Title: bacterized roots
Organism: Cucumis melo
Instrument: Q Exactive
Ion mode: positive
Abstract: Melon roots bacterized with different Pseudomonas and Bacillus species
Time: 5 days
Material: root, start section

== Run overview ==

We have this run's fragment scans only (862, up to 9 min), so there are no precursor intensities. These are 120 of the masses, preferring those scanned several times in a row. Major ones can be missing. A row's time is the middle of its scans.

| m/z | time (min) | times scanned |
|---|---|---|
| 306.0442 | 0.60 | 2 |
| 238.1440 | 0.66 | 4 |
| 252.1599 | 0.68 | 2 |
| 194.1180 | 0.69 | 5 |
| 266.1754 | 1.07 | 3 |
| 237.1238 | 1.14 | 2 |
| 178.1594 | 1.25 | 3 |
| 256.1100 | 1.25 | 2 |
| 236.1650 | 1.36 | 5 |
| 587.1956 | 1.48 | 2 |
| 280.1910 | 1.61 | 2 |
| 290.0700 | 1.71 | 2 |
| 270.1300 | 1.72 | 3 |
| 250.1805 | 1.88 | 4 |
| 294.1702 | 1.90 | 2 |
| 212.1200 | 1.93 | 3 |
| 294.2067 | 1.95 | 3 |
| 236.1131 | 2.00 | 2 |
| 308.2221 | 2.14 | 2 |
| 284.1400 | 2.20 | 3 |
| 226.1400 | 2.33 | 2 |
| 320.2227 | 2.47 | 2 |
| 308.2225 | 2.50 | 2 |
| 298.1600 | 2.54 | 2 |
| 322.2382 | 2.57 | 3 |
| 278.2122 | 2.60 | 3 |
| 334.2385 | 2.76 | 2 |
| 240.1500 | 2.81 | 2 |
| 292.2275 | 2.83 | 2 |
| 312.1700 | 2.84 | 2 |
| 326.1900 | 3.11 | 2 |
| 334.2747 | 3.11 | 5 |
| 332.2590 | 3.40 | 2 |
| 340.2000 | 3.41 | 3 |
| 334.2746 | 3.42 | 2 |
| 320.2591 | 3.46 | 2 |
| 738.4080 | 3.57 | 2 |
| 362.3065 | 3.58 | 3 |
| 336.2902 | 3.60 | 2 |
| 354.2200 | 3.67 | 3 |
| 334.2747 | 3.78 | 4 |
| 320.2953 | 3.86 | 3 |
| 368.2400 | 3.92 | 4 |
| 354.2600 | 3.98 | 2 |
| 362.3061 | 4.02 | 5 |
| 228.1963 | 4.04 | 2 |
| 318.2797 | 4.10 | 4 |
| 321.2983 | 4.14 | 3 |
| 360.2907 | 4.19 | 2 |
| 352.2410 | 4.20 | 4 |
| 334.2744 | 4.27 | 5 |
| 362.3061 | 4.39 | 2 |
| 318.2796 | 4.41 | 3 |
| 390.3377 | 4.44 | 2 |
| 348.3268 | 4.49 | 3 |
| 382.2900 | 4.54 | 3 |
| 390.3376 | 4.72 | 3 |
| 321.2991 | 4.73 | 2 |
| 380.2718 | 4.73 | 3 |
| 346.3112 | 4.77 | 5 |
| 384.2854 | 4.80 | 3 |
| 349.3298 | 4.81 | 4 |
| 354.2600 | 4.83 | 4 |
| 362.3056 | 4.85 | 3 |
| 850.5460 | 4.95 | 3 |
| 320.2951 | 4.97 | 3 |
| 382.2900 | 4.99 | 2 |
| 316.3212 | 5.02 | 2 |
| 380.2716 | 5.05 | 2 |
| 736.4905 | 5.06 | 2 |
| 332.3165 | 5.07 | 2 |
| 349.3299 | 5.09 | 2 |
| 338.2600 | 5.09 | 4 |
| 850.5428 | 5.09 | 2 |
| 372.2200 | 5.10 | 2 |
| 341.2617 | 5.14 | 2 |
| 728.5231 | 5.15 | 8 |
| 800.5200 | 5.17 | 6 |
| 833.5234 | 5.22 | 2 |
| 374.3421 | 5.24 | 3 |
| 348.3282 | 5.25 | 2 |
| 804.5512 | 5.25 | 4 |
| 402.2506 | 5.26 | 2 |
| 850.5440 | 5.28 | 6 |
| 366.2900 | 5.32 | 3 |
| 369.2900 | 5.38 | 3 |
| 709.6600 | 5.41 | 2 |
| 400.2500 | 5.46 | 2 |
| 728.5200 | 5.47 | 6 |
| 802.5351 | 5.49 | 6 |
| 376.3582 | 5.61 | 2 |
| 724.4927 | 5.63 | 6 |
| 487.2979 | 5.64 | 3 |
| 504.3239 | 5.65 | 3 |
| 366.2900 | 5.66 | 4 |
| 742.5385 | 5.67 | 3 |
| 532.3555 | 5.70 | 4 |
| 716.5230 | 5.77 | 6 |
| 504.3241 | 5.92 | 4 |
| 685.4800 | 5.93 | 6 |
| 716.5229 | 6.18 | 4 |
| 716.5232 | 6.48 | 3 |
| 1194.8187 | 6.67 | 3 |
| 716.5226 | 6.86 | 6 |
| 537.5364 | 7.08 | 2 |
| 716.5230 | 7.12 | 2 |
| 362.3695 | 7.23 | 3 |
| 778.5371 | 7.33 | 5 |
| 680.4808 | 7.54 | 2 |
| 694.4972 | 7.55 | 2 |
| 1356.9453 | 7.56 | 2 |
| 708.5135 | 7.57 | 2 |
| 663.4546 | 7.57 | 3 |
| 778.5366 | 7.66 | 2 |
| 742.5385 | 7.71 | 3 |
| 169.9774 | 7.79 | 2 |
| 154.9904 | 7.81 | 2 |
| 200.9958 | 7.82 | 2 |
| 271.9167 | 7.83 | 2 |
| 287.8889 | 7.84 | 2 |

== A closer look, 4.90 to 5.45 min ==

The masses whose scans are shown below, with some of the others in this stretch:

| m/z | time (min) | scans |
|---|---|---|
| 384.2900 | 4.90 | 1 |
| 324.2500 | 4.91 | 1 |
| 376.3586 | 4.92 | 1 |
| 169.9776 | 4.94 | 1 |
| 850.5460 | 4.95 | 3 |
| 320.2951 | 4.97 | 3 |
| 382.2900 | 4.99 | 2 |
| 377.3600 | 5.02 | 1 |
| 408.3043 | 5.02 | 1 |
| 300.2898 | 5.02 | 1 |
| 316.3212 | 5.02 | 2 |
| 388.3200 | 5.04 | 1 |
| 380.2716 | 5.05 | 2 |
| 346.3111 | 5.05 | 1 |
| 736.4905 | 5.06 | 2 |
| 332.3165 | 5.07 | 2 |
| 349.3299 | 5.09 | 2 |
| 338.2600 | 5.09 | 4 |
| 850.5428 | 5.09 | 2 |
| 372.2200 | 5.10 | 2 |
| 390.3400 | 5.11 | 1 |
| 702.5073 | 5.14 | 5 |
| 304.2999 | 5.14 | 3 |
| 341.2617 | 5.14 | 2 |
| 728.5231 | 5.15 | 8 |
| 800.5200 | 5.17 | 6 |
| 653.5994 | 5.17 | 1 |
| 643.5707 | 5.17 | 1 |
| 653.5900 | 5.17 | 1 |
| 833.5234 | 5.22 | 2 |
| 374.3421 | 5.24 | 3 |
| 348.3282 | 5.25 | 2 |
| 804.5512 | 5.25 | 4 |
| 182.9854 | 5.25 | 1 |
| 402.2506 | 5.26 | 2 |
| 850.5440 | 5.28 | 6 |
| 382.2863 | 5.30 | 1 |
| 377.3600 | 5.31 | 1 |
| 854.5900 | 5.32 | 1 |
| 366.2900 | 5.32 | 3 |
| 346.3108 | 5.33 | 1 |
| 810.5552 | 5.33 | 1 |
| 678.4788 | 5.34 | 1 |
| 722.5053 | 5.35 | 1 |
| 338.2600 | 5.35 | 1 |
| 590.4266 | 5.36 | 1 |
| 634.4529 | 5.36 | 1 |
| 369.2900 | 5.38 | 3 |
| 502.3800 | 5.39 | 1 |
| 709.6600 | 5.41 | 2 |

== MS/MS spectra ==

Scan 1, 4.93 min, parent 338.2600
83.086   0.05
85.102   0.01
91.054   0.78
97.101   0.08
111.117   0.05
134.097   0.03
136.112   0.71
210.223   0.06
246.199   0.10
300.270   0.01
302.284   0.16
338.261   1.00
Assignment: Peaks explained: 302.284 C21H36N+, 136.112 C9H14N+, 91.054 C7H7+. Composition C21H37ClN+; not identified further. Confidence 1.00. Class: Benzene and substituted derivatives.

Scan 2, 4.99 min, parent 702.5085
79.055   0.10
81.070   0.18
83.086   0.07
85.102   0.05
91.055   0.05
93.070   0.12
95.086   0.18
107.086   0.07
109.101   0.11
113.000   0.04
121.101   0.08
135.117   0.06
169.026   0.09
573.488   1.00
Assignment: Assigned ions: 573.488 C37H65O4+, 95.086 C7H11+. Composition C38H73NO8P+; not identified further. Confidence 0.99.

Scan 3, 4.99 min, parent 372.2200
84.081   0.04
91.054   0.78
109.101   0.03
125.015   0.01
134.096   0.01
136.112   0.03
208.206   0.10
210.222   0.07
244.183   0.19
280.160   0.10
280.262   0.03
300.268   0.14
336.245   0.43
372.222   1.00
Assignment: Ranked ion formulas (unconfirmed): C22H31ClN3+, score 0.56. Assuming C22H31ClN3+: assigned product ions: 336.245 C22H30N3+, 244.183 C14H27ClN+, 91.054 C7H7+.

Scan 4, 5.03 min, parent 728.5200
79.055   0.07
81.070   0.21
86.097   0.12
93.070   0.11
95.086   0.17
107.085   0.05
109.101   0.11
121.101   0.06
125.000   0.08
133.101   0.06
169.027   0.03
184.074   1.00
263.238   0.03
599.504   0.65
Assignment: Fragments: 599.504 C39H67O4+, 184.074 C5H15NO4P+, 109.101 C8H13+, 95.086 C7H11+, 86.097 C5H12N+, 81.070 C6H9+. Best ion formula, uncertain: C40H75NO8P+. Confidence 0.58.

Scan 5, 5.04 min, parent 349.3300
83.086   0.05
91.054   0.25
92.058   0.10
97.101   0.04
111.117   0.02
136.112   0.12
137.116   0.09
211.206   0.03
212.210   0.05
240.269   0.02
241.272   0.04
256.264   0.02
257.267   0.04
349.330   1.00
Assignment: Best ion formula, uncertain: C23H42NO+. The selected precursor is its M+1 isotope peak. Confidence 0.87.

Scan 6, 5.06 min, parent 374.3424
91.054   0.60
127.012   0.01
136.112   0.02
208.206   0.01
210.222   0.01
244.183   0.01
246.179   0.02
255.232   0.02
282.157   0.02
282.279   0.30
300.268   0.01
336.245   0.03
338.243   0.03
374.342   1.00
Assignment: Peaks explained: 282.279 C18H36NO+, 91.054 C7H7+. Likely formula C25H44NO ([M]+, ion C25H44NO+). Confidence 0.83. Class: Benzene and substituted derivatives.
Candidates for C25H44NO [M]+, with the chance of each: benzyl-hexadecanoyl-dimethylazanium, CCCCCCCCCCCCCCCC(=O)[N+](C)(C)Cc1ccccc1 0.49; CC(=O)CCCCCCCCCCCCCC[N+](C)(C)Cc1ccccc1 (in silico) 0.04; other 0.47

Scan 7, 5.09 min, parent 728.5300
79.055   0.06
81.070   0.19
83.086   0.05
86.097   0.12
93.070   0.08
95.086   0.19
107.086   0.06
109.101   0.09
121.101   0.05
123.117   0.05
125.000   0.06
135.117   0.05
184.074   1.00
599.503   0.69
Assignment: Small ions: 109.101 C8H13+, 95.086 C7H11+, 93.070 C7H9+, 86.097 C5H12N+, 81.070 C6H9+. Ranked ion formulas (unconfirmed): C38H75NNaO10+, score 0.21.

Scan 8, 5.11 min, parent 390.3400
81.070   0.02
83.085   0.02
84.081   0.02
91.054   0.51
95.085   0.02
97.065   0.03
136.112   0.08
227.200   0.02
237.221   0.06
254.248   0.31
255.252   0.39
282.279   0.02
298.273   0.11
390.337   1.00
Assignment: Small ions: 136.112 C9H14N+, 91.054 C7H7+. Often a marker: 91.054 (benzyl or tropylium); isomers are possible.

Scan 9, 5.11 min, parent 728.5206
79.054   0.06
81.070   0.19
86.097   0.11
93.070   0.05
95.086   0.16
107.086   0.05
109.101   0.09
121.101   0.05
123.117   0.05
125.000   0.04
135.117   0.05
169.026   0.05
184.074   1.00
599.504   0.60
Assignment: Fragment formulas: 599.504 C39H67O4+, 184.074 C5H15NO4P+, 109.101 C8H13+, 95.086 C7H11+, 86.097 C5H12N+, 81.070 C6H9+. Best ion formula, uncertain: C40H75NO8P+. Confidence 0.58.

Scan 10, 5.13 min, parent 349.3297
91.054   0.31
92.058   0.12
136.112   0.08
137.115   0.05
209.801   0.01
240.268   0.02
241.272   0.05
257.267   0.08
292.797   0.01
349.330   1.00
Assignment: Best ion formula, uncertain: C23H42NO+. The selected precursor is its M+1 isotope peak. Confidence 0.77.

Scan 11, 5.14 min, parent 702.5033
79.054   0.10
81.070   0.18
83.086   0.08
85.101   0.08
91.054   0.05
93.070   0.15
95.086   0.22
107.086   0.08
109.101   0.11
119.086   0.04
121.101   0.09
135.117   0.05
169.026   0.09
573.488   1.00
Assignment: Tentatively CCC=CCC=CCC=CCCCCCCCC(=O)OC(COC(=O)CCCCCCCCCCCCCCC)COP(=O)(O)OC or a related isomer (C38H69O8P, [M+NH4]+). Confidence 0.62.

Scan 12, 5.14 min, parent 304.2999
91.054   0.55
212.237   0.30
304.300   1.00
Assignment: Fragments: 212.237 C14H30N+, 91.054 C7H7+. Benzododecinium, CCCCCCCCCCCC[N+](C)(C)Cc1ccccc1 or a close isomer (C21H38N, [M]+). Confidence 0.97. Class: Benzene and substituted derivatives.

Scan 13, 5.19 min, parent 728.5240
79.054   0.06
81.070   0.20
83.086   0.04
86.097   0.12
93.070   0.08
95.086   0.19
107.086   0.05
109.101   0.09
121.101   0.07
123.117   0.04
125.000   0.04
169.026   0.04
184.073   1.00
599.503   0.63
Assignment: Fragments: 599.503 C39H67O4+, 184.073 C5H15NO4P+, 81.070 C6H9+. Best ion formula, uncertain: C40H75NO8P+. Confidence 0.58.

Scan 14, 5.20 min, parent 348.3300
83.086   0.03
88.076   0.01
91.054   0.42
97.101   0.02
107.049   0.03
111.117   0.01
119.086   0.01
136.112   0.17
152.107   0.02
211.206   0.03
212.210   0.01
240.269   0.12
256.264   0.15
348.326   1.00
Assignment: Small ions: 136.112 C9H14N+, 91.054 C7H7+, 83.086 C6H11+. Often a marker: 91.054 (benzyl or tropylium); isomers are possible.

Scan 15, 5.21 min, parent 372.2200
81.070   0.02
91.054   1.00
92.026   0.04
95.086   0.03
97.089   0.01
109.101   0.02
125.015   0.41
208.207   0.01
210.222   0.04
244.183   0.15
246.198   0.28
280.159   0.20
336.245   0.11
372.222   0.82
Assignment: Assigned ions: 280.159 C14H28Cl2N+, 246.198 C14H29ClN+, 125.015 C7H6Cl+, 91.054 C7H7+. Best ion formula, uncertain: C21H36Cl2N+. Confidence 0.77.

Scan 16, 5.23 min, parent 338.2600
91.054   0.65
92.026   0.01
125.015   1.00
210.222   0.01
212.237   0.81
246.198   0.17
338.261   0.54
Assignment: Assigned ions: 212.237 C14H30N+, 125.015 C7H6Cl+. Likely formula C21H37ClN ([M]+, ion C21H37ClN+). Confidence 0.80.

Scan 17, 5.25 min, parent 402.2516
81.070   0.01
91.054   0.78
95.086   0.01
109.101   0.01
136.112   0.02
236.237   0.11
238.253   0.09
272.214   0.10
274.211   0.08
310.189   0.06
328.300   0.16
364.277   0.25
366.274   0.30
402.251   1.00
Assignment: Losses from the precursor: HCl to 366.274. Small ions: 91.054 C7H7+. Often a marker: 91.054 (benzyl or tropylium); isomers are possible.

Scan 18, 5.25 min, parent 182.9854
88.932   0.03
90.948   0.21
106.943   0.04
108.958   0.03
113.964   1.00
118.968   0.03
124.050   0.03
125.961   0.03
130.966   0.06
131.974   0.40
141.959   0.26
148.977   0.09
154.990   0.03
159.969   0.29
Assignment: Probably not a sample metabolite as such: iron adduct ion, FeC5H7N2O2+. Confidence 0.91.

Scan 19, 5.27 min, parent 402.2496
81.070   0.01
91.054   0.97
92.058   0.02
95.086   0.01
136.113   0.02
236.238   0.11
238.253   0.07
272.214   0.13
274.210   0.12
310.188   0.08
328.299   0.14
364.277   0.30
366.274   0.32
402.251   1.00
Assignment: Losses from the precursor: HCl to 366.274. Small ions: 91.054 C7H7+. Often a marker: 91.054 (benzyl or tropylium); isomers are possible.

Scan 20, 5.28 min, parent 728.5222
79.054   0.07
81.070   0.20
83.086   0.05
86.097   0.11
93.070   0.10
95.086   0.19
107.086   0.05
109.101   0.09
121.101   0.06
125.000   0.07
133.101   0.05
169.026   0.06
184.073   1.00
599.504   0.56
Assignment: Assigned ions: 599.504 C39H67O4+, 184.073 C5H15NO4P+, 81.070 C6H9+. Best ion formula, uncertain: C40H75NO8P+. Confidence 0.58.

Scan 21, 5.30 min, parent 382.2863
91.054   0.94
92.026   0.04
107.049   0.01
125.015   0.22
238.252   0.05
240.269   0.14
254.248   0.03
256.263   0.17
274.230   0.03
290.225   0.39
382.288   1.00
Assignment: Small ions: 91.054 C7H7+. Often a marker: 91.054 (benzyl or tropylium); isomers are possible. Ranked ion formulas (unconfirmed): C23H41ClNO+, score 0.09.

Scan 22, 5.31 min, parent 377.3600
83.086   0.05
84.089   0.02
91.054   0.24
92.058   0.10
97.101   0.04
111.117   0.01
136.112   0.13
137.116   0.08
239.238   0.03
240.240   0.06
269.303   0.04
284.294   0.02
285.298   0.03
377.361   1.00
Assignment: Small ions: 136.112 C9H14N+, 111.117 C8H15+, 97.101 C7H13+, 91.054 C7H7+, 83.086 C6H11+. Often a marker: 91.054 (benzyl or tropylium); isomers are possible.

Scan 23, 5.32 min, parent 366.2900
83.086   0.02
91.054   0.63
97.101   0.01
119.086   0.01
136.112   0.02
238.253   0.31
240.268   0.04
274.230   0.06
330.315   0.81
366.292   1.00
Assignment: Assigned ions: 330.315 C23H40N+, 238.253 C16H32N+, 91.054 C7H7+. Likely formula C23H40ClN ([M+H]+, ion C23H41ClN+). Confidence 0.95.

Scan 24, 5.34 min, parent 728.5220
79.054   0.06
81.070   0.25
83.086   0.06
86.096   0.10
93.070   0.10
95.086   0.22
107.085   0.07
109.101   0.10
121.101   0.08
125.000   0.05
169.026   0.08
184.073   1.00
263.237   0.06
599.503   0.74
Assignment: Assigned product ions: 599.503 C39H67O4+, 184.073 C5H15NO4P+. Best ion formula, uncertain: C40H75NO8P+. Confidence 0.58.

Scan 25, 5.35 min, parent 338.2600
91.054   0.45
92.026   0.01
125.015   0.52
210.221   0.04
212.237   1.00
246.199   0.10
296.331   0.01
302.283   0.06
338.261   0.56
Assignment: Fragments: 212.237 C14H30N+, 125.015 C7H6Cl+, 91.054 C7H7+. Likely formula C21H37ClN ([M]+, ion C21H37ClN+). Confidence 0.80.

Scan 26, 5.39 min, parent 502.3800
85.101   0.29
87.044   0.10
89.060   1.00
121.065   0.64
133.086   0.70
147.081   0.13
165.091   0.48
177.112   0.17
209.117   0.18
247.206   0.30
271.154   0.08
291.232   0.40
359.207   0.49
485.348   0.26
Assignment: Small ions: 89.060 C4H9O2+, 87.044 C4H7O2+, 85.101 C6H13+. Often a marker: 89.060 (polyethylene glycol unit); isomers are possible.

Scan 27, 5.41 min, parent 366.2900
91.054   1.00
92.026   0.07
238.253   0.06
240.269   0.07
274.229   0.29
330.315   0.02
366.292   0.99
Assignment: Fragment formulas: 274.229 C16H33ClN+, 240.269 C16H34N+, 92.026 C3H7ClN+, 91.054 C7H7+. Likely formula C23H41ClN ([M]+, ion C23H41ClN+). Confidence 0.87. Class: Benzene and substituted derivatives.
Candidates for C23H41ClN [M]+, with the chance of each: CCCCCCCCCCCCCC(Cl)[N+](C)(C)Cc1ccccc1 (in silico) 0.11; CCCCCCCCCCCCC(Cl)C[N+](C)(C)Cc1ccccc1 (in silico) 0.04; other 0.85

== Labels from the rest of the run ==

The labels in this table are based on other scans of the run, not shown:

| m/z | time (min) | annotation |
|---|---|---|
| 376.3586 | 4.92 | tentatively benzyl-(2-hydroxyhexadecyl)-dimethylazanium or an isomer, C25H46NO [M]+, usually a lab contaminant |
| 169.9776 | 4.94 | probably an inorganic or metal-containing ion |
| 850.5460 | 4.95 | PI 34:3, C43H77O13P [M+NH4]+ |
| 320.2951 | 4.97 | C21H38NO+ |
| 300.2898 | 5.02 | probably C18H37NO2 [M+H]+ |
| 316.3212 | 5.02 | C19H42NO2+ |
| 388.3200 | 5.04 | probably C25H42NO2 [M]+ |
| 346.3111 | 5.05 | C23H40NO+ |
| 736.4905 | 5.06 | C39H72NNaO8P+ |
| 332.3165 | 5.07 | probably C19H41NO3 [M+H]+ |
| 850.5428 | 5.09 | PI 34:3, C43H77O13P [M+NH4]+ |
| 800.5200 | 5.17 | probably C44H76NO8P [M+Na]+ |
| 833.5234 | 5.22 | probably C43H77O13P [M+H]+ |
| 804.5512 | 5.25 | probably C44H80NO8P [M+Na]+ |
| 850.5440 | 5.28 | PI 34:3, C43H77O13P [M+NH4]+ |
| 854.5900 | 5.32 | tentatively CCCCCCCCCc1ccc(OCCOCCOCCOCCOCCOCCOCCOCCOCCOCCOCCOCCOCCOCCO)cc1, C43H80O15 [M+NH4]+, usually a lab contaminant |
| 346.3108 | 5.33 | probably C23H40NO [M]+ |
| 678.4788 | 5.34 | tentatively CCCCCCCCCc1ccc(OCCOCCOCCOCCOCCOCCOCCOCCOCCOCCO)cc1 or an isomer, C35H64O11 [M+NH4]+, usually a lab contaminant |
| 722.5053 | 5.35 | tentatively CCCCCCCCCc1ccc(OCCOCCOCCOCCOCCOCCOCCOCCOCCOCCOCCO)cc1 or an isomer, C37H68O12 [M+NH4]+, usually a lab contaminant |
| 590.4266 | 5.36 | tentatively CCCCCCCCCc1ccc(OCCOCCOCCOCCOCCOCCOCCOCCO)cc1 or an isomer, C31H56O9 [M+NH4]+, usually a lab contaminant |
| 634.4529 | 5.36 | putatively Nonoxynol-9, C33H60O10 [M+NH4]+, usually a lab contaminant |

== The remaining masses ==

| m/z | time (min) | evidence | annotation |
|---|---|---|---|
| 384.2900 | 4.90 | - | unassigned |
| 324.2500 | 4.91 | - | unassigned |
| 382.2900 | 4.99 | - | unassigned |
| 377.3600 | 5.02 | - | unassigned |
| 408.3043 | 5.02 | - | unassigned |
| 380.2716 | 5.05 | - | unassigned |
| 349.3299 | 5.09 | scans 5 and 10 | perhaps an isotope peak of C23H42NO+ |
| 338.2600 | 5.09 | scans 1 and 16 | probably C21H37ClN [M]+ |
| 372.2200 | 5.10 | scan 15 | tentatively C21H36Cl2N+ |
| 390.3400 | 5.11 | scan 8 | unassigned |
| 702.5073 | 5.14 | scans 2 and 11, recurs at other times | tentatively CCC=CCC=CCC=CCCCCCCCC(=O)OC(COC(=O)CCCCCCCCCCCCCCC)COP(=O)(O)OC or an isomer, C38H69O8P [M+NH4]+ (perhaps background, or a peak's tail) |
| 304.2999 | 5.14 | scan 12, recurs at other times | Benzododecinium or an isomer, C21H38N [M]+, usually a lab contaminant (perhaps background, or a peak's tail) |
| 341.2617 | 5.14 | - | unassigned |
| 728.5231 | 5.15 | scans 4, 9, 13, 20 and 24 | tentatively C40H75NO8P+ |
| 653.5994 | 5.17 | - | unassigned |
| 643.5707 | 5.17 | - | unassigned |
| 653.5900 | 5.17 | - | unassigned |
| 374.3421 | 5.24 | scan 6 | probably C25H44NO [M]+ |
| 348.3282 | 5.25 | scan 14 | unassigned |
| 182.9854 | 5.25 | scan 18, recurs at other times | probably an iron adduct ion (perhaps background, or a peak's tail) |
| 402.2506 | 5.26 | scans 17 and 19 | unassigned |
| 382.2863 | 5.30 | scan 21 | unassigned |
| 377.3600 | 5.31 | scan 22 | unassigned |
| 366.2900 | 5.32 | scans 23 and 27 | probably C23H40ClN [M+H]+ |
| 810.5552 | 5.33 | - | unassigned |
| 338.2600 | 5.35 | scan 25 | probably C21H37ClN [M]+ |
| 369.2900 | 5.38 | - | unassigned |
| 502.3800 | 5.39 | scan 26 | unassigned |
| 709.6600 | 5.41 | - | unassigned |